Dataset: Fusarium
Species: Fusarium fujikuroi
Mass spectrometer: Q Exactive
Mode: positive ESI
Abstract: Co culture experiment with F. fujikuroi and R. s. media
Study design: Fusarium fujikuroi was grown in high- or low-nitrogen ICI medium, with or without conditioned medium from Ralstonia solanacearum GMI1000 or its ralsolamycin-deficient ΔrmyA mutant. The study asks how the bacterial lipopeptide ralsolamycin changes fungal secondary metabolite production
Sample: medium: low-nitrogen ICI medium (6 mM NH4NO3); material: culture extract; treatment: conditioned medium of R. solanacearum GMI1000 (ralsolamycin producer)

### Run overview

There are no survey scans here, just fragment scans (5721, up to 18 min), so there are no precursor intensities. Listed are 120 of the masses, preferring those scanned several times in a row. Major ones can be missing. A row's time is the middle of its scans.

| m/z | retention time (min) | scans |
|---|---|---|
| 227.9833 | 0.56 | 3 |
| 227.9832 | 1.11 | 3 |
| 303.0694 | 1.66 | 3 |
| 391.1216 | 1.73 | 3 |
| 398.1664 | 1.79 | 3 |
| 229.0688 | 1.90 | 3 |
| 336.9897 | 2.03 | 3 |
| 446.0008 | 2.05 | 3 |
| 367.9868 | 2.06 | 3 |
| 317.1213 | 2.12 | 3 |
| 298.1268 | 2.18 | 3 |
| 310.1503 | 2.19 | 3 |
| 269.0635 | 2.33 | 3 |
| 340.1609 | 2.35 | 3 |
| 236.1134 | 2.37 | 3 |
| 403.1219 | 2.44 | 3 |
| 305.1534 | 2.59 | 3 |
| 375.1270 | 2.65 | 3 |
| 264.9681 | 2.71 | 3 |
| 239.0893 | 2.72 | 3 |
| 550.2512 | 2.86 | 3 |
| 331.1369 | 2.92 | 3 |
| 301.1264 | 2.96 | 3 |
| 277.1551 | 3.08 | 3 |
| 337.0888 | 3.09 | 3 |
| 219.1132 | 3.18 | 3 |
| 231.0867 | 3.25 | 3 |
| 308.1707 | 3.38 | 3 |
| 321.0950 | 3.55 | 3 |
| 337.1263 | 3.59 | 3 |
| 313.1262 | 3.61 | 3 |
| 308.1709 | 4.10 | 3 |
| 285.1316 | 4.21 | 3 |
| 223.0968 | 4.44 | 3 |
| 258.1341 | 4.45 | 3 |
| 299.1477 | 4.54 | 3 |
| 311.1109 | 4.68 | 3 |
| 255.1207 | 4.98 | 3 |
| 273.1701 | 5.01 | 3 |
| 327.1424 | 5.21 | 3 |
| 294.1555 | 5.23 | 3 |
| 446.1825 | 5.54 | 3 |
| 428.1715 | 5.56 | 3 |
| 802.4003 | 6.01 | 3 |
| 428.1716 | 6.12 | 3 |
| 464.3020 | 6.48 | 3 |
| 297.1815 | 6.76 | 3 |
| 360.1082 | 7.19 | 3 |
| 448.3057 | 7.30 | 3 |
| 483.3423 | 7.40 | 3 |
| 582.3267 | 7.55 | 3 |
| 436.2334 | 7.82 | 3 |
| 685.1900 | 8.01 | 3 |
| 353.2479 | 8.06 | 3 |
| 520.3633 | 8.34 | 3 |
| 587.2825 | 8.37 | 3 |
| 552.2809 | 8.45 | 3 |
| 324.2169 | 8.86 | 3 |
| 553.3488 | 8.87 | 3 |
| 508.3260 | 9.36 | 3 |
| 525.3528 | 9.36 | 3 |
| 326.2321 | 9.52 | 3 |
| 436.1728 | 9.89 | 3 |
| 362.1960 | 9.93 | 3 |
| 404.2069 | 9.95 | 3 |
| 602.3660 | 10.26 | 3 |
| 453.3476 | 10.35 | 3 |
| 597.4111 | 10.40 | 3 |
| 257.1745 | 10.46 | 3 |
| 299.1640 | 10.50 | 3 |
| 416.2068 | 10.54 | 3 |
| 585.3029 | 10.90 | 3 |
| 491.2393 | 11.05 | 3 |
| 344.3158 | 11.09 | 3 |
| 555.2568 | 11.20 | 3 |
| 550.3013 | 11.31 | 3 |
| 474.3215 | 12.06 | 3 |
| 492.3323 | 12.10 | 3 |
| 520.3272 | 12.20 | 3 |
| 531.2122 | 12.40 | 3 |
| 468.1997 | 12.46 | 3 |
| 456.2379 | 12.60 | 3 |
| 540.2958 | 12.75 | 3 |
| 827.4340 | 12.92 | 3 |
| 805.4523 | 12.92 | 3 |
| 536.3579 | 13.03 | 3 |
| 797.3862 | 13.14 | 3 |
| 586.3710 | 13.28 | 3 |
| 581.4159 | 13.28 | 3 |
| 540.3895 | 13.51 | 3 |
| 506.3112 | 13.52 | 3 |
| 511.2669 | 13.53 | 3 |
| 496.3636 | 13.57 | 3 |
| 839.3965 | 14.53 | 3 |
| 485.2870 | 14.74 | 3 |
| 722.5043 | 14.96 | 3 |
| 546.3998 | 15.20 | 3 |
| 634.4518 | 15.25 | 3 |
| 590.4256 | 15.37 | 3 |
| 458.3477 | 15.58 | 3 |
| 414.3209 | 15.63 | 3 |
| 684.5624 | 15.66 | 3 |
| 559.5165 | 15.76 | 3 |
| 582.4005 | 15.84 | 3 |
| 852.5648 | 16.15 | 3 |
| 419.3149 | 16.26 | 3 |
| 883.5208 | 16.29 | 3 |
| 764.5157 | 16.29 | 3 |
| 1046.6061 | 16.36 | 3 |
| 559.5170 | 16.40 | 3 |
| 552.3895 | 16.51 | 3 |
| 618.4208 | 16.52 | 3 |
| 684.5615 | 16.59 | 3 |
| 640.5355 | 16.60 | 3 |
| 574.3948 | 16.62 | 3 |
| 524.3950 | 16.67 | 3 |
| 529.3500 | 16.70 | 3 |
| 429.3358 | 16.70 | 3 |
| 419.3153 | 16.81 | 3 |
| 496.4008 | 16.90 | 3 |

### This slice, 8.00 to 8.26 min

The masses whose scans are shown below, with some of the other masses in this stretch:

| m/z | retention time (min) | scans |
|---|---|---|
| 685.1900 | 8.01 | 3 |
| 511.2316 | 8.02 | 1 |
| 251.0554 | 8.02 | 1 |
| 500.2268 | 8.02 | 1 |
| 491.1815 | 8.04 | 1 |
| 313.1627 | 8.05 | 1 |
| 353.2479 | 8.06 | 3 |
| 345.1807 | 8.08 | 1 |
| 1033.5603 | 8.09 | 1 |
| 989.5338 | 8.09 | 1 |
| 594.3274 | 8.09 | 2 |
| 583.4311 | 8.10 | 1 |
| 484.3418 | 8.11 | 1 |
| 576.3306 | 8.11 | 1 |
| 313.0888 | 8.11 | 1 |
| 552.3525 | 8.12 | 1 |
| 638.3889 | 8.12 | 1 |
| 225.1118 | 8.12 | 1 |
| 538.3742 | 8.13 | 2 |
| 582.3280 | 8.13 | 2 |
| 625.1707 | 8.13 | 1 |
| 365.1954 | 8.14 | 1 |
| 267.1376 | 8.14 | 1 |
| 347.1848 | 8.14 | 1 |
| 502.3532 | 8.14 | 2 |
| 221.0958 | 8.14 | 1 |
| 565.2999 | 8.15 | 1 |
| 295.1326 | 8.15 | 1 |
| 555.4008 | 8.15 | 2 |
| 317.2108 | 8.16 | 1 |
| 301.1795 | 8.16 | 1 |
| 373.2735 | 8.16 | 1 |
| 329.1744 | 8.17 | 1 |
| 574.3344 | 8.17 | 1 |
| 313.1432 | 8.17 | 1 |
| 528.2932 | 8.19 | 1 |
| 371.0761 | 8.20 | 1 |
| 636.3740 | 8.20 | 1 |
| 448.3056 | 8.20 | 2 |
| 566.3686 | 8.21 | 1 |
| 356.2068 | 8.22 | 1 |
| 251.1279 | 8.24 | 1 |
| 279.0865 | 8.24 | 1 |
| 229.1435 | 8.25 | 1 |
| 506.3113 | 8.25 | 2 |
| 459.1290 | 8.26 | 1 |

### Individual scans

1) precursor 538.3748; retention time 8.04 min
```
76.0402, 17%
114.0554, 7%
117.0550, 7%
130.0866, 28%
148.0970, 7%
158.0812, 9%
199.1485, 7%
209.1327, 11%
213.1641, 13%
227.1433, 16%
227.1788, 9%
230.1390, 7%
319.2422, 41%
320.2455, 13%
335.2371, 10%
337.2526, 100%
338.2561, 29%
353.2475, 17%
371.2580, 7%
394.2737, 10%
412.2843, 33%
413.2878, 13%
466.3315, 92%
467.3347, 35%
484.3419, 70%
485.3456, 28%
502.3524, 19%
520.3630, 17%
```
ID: C30H52NO7+; most likely C30H51NO7 as [M+H]+. No structure assigned. Confidence 0.87. Likely class: Steroids and steroid derivatives.
Annotated peaks: 520.3630 C30H50NO6+ | 502.3524 C30H48NO5+ | 484.3419 C30H46NO4+ | 466.3315 C30H44NO3+ | 412.2843 C23H40O6+• | 394.2737 C23H38O5+• | 230.1390 C11H20NO4+ | 227.1433 C16H19O+ | 213.1641 C16H21+ | 209.1327 C16H17+ | 199.1485 C15H19+ | 158.0812 C7H12NO3+ | 148.0970 C6H14NO3+ | 130.0866 C6H12NO2+ | 117.0550 C5H9O3+ | 114.0554 C5H8NO2+ | 76.0402 C2H6NO2+

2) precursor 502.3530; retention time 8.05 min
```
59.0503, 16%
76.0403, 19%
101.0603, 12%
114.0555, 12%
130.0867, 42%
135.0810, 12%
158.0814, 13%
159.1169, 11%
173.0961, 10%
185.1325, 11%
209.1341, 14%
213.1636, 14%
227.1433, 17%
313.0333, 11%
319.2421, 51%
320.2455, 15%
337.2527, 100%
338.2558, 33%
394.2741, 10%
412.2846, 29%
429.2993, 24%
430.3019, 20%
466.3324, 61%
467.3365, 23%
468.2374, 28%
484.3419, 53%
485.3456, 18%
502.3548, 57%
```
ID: Elutes with scan 1, and together they fit one molecule, C30H51NO7, as [M+H]+ there and [M+H-2H2O]+ here. Without that clue: Neutral losses: 2 H2O to 466.3324. Fragments with one fitting formula: 159.1169 C12H15+, 135.0810 C9H11O+, 130.0867 C6H12NO2+, 114.0555 C5H8NO2+, 101.0603 C5H9O2+, 76.0403 C2H6NO2+. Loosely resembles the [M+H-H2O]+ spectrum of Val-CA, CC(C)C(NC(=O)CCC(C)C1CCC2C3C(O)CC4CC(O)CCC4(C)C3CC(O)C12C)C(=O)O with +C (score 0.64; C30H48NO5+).

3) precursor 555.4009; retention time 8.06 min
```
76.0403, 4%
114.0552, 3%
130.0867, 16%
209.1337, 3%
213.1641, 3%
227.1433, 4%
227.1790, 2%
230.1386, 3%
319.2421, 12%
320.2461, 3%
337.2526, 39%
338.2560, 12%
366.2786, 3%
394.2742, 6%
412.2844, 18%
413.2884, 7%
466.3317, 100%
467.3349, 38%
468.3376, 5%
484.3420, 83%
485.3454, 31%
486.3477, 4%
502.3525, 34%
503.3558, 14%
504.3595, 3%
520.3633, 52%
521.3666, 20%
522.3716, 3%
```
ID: Appears at about the same time as scan 1, and together they fit one molecule, C30H51NO7, as [M+H]+ there and [M+NH4]+ here. That would make the ion C30H55N2O7+.
Annotated peaks: 520.3633 C30H50NO6+ | 502.3525 C30H48NO5+ | 484.3420 C30H46NO4+ | 466.3317 C30H44NO3+ | 412.2844 C23H40O6+• | 227.1433 C16H19O+ | 130.0867 C6H12NO2+

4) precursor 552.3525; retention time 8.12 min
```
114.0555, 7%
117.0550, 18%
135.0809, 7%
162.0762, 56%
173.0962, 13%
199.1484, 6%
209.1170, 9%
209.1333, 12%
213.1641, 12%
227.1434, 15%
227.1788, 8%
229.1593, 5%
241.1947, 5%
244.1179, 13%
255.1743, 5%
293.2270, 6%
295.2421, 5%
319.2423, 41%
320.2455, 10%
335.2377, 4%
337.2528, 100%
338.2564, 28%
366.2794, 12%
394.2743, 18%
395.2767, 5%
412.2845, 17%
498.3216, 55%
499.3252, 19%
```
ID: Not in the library, but it fragments like Val-CA (CC(C)C(NC(=O)CCC(C)C1CCC2C3C(O)CC4CC(O)CCC4(C)C3CC(O)C12C)C(=O)O) offset by +43.9898 = +CO2. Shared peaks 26, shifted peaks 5. Likely C30H49NO8, observed as [M+H]+. Probably a carboxyl group added; the site is not known. The link is tentative.
Annotated peaks: 498.3216 C30H44NO5+ | 295.2421 C22H31+ | 293.2270 C22H29+ | 255.1743 C18H23O+ | 244.1179 C11H18NO5+ | 241.1947 C18H25+ | 229.1593 C16H21O+ | 227.1434 C16H19O+ | 213.1641 C16H21+ | 209.1333 C16H17+ | 199.1484 C15H19+ | 162.0762 C6H12NO4+

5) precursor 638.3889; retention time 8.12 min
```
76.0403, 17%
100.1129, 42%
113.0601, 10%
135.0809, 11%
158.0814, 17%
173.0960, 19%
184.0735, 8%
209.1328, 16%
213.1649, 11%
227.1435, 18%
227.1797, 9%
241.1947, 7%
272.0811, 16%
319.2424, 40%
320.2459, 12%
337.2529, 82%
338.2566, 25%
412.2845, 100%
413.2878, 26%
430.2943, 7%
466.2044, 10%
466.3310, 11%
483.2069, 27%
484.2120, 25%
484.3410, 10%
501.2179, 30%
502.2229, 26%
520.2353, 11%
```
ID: Fragments with one fitting formula: 135.0809 C9H11O+, 113.0601 C6H9O2+, 100.1129 C6H14N+, 76.0403 C2H6NO2+.

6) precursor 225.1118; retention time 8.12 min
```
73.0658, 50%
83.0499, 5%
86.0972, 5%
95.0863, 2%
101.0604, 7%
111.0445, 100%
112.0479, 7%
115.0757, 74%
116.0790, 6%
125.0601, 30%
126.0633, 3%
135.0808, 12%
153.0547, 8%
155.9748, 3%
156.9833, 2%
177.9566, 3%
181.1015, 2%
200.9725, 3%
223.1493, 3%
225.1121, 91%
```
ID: C12H17O4+; most likely C12H16O4 as [M+H]+. No structure assigned. Confidence 0.89.
Annotated peaks: 225.1121 C12H17O4+ precursor | 153.0547 C8H9O3+ | 135.0808 C9H11O+ | 125.0601 C7H9O2+ | 115.0757 C6H11O2+ | 111.0445 C6H7O2+ | 101.0604 C5H9O2+ | 83.0499 C5H7O+ | 73.0658 C4H9O+

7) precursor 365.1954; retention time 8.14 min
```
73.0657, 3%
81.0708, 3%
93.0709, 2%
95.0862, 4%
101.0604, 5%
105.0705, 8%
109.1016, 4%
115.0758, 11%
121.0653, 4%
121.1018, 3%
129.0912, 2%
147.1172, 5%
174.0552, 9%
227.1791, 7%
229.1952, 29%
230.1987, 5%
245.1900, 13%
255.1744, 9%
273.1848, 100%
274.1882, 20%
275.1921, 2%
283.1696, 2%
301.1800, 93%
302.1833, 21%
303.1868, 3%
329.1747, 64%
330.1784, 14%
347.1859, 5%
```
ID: Ion formula probably C20H29O6+. Confidence 0.71.
Annotated peaks: 347.1859 C20H27O5+ | 329.1747 C20H25O4+ | 301.1800 C19H25O3+ | 273.1848 C18H25O2+ | 255.1744 C18H23O+ | 245.1900 C17H25O+ | 229.1952 C17H25+ | 227.1791 C17H23+ | 147.1172 C11H15+ | 121.0653 C8H9O+ | 115.0758 C6H11O2+ | 109.1016 C8H13+ | 105.0705 C8H9+ | 101.0604 C5H9O2+
Chance of each structure for C20H28O6 [M+H]+: Gibberellin A100, C=C1C(O)C23CC1(O)CCC2C1(C)CCCC(C)(C(=O)O)C1C3C(=O)O: 0.07 | C=C1CCC2C(C)(C(=O)O)CCCC2(C)C1CCC(=CC(=O)O)C(=O)O: 0.03 | not listed: 0.90

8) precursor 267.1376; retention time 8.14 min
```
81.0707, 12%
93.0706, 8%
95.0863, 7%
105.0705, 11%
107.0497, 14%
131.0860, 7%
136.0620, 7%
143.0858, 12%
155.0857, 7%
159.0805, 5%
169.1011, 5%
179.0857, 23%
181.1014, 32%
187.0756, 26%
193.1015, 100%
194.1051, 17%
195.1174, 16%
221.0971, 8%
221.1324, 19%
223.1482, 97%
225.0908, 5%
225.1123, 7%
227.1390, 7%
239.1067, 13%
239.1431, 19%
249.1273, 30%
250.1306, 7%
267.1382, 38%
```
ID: The ion is C18H19O2+. Confidence 1.00.
Annotated peaks: 267.1382 C18H19O2+ precursor | 249.1273 C18H17O+ | 239.1431 C17H19O+ | 239.1067 C16H15O2+ | 225.0908 C15H13O2+ | 223.1482 C17H19+ | 221.1324 C17H17+ | 221.0971 C16H13O+ | 195.1174 C15H15+ | 193.1015 C15H13+ | 187.0756 C12H11O2+ | 181.1014 C14H13+ | 179.0857 C14H11+ | 169.1011 C13H13+ | 159.0805 C11H11O+ | 155.0857 C12H11+ | 143.0858 C11H11+ | 131.0860 C10H11+ | 107.0497 C7H7O+ | 105.0705 C8H9+ | 95.0863 C7H11+ | 93.0706 C7H9+ | 81.0707 C6H9+

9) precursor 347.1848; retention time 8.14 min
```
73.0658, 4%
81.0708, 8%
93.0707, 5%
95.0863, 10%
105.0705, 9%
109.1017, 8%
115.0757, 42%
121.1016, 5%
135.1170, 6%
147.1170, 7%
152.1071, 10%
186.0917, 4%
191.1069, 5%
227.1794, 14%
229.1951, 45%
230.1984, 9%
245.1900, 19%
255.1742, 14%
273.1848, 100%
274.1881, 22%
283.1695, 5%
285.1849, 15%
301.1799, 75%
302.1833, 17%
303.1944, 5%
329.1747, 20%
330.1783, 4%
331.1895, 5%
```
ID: The ion is C20H27O5+. Confidence 0.99.
Annotated peaks: 329.1747 C20H25O4+ | 301.1799 C19H25O3+ | 285.1849 C19H25O2+ | 283.1695 C19H23O2+ | 273.1848 C18H25O2+ | 255.1742 C18H23O+ | 245.1900 C17H25O+ | 229.1951 C17H25+ | 227.1794 C17H23+ | 191.1069 C12H15O2+ | 147.1170 C11H15+ | 135.1170 C10H15+ | 121.1016 C9H13+ | 115.0757 C6H11O2+ | 109.1017 C8H13+ | 105.0705 C8H9+ | 95.0863 C7H11+ | 93.0707 C7H9+ | 81.0708 C6H9+ | 73.0658 C4H9O+

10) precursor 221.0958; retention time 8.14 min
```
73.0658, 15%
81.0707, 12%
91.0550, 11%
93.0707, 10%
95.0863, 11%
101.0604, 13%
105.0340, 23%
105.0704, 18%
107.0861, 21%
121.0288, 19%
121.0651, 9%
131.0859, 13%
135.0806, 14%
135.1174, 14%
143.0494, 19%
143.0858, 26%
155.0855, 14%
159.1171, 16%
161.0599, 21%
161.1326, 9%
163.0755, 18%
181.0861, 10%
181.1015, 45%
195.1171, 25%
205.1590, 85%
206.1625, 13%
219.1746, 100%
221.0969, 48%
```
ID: Ion formula probably C16H13O+. Possibly formed in the source.

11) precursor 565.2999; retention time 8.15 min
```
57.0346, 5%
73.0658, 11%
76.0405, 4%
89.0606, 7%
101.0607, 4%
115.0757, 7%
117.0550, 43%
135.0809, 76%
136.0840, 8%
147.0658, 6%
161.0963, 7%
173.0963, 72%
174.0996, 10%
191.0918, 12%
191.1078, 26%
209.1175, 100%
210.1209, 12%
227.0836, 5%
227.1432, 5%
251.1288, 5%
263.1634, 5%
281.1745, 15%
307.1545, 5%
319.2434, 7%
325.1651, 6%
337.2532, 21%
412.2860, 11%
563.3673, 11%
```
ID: C30H45O10+; most likely C30H44O10 as [M+H]+. No structure assigned. Confidence 0.96.
Annotated peaks: 337.2532 C24H33O+ | 325.1651 C17H25O6+ | 319.2434 C24H31+ | 307.1545 C17H23O5+ | 281.1745 C16H25O4+ | 251.1288 C14H19O4+ | 227.1432 C16H19O+ | 209.1175 C12H17O3+ | 191.1078 C12H15O2+ | 191.0918 C8H15O5+ | 173.0963 C12H13O+ | 161.0963 C11H13O+ | 147.0658 C6H11O4+ | 135.0809 C9H11O+ | 117.0550 C5H9O3+ | 115.0757 C6H11O2+ | 101.0607 C5H9O2+ | 89.0606 C4H9O2+ | 73.0658 C4H9O+ | 57.0346 C3H5O+

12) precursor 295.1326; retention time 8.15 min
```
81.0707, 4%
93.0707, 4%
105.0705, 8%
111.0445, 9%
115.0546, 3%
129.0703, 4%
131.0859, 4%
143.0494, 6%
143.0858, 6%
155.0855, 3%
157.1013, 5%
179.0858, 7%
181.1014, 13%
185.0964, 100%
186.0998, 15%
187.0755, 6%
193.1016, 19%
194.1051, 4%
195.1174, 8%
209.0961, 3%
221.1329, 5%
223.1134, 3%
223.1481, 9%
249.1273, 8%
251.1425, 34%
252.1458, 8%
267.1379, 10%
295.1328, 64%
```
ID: The ion is C19H19O3+. Confidence 1.00.
Annotated peaks: 295.1328 C19H19O3+ precursor | 267.1379 C18H19O2+ | 251.1425 C18H19O+ | 249.1273 C18H17O+ | 223.1481 C17H19+ | 221.1329 C17H17+ | 195.1174 C15H15+ | 193.1016 C15H13+ | 187.0755 C12H11O2+ | 185.0964 C13H13O+ | 181.1014 C14H13+ | 179.0858 C14H11+ | 157.1013 C12H13+ | 143.0858 C11H11+ | 143.0494 C10H7O+ | 131.0859 C10H11+ | 129.0703 C10H9+ | 111.0445 C6H7O2+ | 105.0705 C8H9+ | 93.0707 C7H9+ | 81.0707 C6H9+

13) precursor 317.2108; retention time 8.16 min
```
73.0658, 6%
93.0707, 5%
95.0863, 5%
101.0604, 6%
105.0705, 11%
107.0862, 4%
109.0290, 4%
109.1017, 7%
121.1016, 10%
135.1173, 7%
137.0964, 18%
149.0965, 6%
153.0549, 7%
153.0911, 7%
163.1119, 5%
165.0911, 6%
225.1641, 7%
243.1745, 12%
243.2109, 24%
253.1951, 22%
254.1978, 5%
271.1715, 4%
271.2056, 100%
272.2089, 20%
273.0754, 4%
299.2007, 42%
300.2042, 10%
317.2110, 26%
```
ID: The ion is C20H29O3+. Confidence 0.99.
Annotated peaks: 317.2110 C20H29O3+ precursor | 299.2007 C20H27O2+ | 271.2056 C19H27O+ | 253.1951 C19H25+ | 243.2109 C18H27+ | 243.1745 C17H23O+ | 225.1641 C17H21+ | 165.0911 C10H13O2+ | 163.1119 C11H15O+ | 153.0911 C9H13O2+ | 153.0549 C8H9O3+ | 149.0965 C10H13O+ | 137.0964 C9H13O+ | 135.1173 C10H15+ | 121.1016 C9H13+ | 109.1017 C8H13+ | 109.0290 C6H5O2+ | 107.0862 C8H11+ | 105.0705 C8H9+ | 101.0604 C5H9O2+ | 95.0863 C7H11+ | 93.0707 C7H9+ | 73.0658 C4H9O+

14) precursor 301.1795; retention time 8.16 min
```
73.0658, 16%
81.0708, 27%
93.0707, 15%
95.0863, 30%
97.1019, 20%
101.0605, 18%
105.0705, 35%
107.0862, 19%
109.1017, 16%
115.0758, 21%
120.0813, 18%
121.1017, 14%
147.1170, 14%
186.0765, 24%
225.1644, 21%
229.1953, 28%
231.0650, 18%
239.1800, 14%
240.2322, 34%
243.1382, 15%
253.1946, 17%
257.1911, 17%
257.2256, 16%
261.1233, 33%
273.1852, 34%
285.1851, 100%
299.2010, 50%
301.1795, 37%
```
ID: Neutral losses: CO to 273.1852, CO2 to 257.1911. Fragments with one fitting formula: 147.1170 C11H15+, 121.1017 C9H13+, 120.0813 C8H10N+, 115.0758 C6H11O2+, 109.1017 C8H13+, 107.0862 C8H11+, 105.0705 C8H9+, 101.0605 C5H9O2+, 97.1019 C7H13+, 95.0863 C7H11+, 93.0707 C7H9+, 81.0708 C6H9+, 73.0658 C4H9O+. Commonly read as 120.0813 (phenylalanine immonium), though other structures fit.

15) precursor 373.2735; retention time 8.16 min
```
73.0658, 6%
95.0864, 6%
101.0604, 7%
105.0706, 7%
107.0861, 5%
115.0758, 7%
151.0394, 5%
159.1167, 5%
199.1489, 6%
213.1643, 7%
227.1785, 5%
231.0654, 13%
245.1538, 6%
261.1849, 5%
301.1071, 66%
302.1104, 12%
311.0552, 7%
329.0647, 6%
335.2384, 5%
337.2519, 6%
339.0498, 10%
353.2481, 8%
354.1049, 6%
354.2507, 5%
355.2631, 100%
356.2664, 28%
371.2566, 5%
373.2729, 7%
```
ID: The ion is C24H37O3+. Some main peaks are unassigned, so the spectrum may be mixed.

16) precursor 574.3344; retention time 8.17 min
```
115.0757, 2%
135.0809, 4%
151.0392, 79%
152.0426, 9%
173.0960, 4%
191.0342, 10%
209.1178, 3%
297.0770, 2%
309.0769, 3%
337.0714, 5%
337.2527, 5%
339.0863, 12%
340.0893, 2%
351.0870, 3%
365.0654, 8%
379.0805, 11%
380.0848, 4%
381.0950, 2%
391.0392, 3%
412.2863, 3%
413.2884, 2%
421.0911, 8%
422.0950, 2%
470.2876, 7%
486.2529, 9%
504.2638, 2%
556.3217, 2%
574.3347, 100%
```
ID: Comes out with scan 4, and together they fit one molecule, C30H49NO8, as [M+H]+ there and [M+Na]+ here. That would make the ion C30H49NNaO8+.
Annotated peaks: 574.3347 C30H49NNaO8+ precursor | 470.2876 C26H41NNaO5+ | 191.0342 C10H7O4+ | 173.0960 C12H13O+ | 151.0392 C8H7O3+ | 135.0809 C9H11O+

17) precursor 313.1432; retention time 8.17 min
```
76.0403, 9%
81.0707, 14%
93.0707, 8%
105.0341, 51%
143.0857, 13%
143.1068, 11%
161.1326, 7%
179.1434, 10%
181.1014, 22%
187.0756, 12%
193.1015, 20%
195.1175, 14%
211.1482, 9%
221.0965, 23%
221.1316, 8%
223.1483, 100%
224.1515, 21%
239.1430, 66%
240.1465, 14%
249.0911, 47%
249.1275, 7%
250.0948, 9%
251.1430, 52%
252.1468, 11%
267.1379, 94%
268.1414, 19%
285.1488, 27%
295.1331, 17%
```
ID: The ion is C19H21O4+. Confidence 1.00.
Annotated peaks: 295.1331 C19H19O3+ | 285.1488 C18H21O3+ | 267.1379 C18H19O2+ | 251.1430 C18H19O+ | 249.1275 C18H17O+ | 249.0911 C17H13O2+ | 239.1430 C17H19O+ | 223.1483 C17H19+ | 221.0965 C16H13O+ | 211.1482 C16H19+ | 195.1175 C15H15+ | 193.1015 C15H13+ | 187.0756 C12H11O2+ | 181.1014 C14H13+ | 161.1326 C12H17+ | 143.1068 C8H15O2+ | 143.0857 C11H11+ | 105.0341 C7H5O+ | 93.0707 C7H9+ | 81.0707 C6H9+

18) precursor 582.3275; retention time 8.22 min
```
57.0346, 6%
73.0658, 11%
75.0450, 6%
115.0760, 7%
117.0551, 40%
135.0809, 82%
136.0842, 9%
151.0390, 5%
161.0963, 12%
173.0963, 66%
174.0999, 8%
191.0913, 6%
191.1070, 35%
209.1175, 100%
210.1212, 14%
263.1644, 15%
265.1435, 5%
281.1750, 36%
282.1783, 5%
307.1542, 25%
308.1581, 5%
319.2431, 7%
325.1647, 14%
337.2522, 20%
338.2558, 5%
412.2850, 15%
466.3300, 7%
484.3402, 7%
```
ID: Appears at about the same time as scan 11, and the two masses fit one molecule, C30H44O10, as [M+H]+ there and [M+NH4]+ here. So this ion is probably C30H48NO10+.
Annotated peaks: 412.2850 C26H38NO3+ | 337.2522 C24H33O+ | 325.1647 C17H25O6+ | 319.2431 C24H31+ | 307.1542 C17H23O5+ | 281.1750 C16H25O4+ | 265.1435 C15H21O4+ | 263.1644 C16H23O3+ | 209.1175 C12H17O3+ | 191.1070 C12H15O2+ | 191.0913 C8H15O5+ | 173.0963 C12H13O+ | 161.0963 C11H13O+ | 151.0390 C8H7O3+ | 135.0809 C9H11O+ | 117.0551 C5H9O3+ | 115.0760 C6H11O2+ | 75.0450 C3H7O2+ | 73.0658 C4H9O+ | 57.0346 C3H5O+

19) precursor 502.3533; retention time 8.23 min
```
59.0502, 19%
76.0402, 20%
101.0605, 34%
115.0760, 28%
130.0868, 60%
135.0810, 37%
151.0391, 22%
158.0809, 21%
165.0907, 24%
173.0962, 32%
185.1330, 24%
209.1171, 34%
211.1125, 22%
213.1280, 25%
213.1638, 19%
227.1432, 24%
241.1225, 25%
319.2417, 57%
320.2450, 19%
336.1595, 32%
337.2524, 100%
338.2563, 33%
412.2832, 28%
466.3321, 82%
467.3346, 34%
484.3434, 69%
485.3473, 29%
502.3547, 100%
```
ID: Comes out with scan 1, and the two masses fit one molecule, C30H51NO7, as [M+H]+ there and [M+H-2H2O]+ here. Going by this scan only: Neutral losses: H2O to 484.3434. Fragments with one fitting formula: 135.0810 C9H11O+, 130.0868 C6H12NO2+, 115.0760 C6H11O2+, 101.0605 C5H9O2+, 76.0402 C2H6NO2+.

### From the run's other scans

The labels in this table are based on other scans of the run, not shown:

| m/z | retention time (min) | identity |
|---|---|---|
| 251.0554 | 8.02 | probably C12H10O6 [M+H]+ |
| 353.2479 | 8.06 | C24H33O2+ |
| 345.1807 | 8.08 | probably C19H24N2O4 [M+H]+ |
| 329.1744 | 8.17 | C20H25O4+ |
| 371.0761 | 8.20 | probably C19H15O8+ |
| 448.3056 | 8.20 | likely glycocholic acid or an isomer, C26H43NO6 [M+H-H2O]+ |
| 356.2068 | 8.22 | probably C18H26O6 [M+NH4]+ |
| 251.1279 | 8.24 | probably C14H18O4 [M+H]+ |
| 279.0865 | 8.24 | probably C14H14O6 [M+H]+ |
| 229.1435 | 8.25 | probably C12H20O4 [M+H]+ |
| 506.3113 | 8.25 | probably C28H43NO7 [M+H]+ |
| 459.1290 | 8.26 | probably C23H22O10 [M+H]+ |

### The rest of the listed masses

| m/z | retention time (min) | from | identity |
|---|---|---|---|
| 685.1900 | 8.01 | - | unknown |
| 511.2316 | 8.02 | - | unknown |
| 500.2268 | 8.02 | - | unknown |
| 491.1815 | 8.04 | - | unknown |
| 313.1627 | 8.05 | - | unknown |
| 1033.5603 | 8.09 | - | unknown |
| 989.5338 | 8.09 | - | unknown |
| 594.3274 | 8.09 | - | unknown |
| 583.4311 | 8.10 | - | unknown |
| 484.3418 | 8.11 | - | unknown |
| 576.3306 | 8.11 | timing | probably [M+K]+ of the molecule that gives 538.3742 (C30H51NO7) |
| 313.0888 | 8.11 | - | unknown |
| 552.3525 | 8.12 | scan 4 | probably C30H49NO8 [M+H]+ |
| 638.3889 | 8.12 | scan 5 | unknown |
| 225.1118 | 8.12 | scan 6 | probably C12H16O4 [M+H]+ |
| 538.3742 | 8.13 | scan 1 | probably C30H51NO7 [M+H]+ |
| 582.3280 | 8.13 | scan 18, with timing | probably [M+NH4]+ of the molecule that gives 565.2999 (C30H44O10) |
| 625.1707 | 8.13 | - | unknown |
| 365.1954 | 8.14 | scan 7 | tentatively C20H29O6+ |
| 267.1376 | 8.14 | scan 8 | C18H19O2+ |
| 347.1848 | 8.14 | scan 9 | C20H27O5+ |
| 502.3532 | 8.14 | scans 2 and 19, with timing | probably [M+H-2H2O]+ of the molecule that gives 538.3742 (C30H51NO7) |
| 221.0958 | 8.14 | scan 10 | tentatively C16H13O+ |
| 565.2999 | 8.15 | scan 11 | probably C30H44O10 [M+H]+ |
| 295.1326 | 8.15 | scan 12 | C19H19O3+ |
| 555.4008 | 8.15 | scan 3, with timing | probably [M+NH4]+ of the molecule that gives 538.3742 (C30H51NO7) |
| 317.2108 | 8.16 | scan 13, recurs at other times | C20H29O3+ (perhaps background, or a peak's tail) |
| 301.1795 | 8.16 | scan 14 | unknown |
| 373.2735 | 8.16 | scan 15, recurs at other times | probably C24H37O3+ (the spectrum may be mixed) (perhaps background, or a peak's tail) |
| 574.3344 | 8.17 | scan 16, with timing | probably [M+Na]+ of the molecule that gives 552.3525 (C30H49NO8) |
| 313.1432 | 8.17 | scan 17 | C19H21O4+ |
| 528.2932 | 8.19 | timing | probably [M+Na]+ of the molecule that gives 506.3113 (C28H43NO7) |
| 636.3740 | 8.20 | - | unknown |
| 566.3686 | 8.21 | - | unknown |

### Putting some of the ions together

- At 8.12 min, 2 masses probably come from one molecule, C30H49NO8: 552.3525 [M+H]+ and 574.3344 [M+Na]+.
- At 8.13 min, 4 masses probably come from one molecule, C30H51NO7: 538.3742 [M+H]+, 555.4008 [M+NH4]+, 576.3306 [M+K]+ and 502.3532 [M+H-2H2O]+.
- At 8.15 min, 2 masses probably come from one molecule, C30H44O10: 565.2999 [M+H]+ and 582.3280 [M+NH4]+.
- At 8.25 min, 2 masses probably come from one molecule, C28H43NO7: 506.3113 [M+H]+ and 528.2932 [M+Na]+.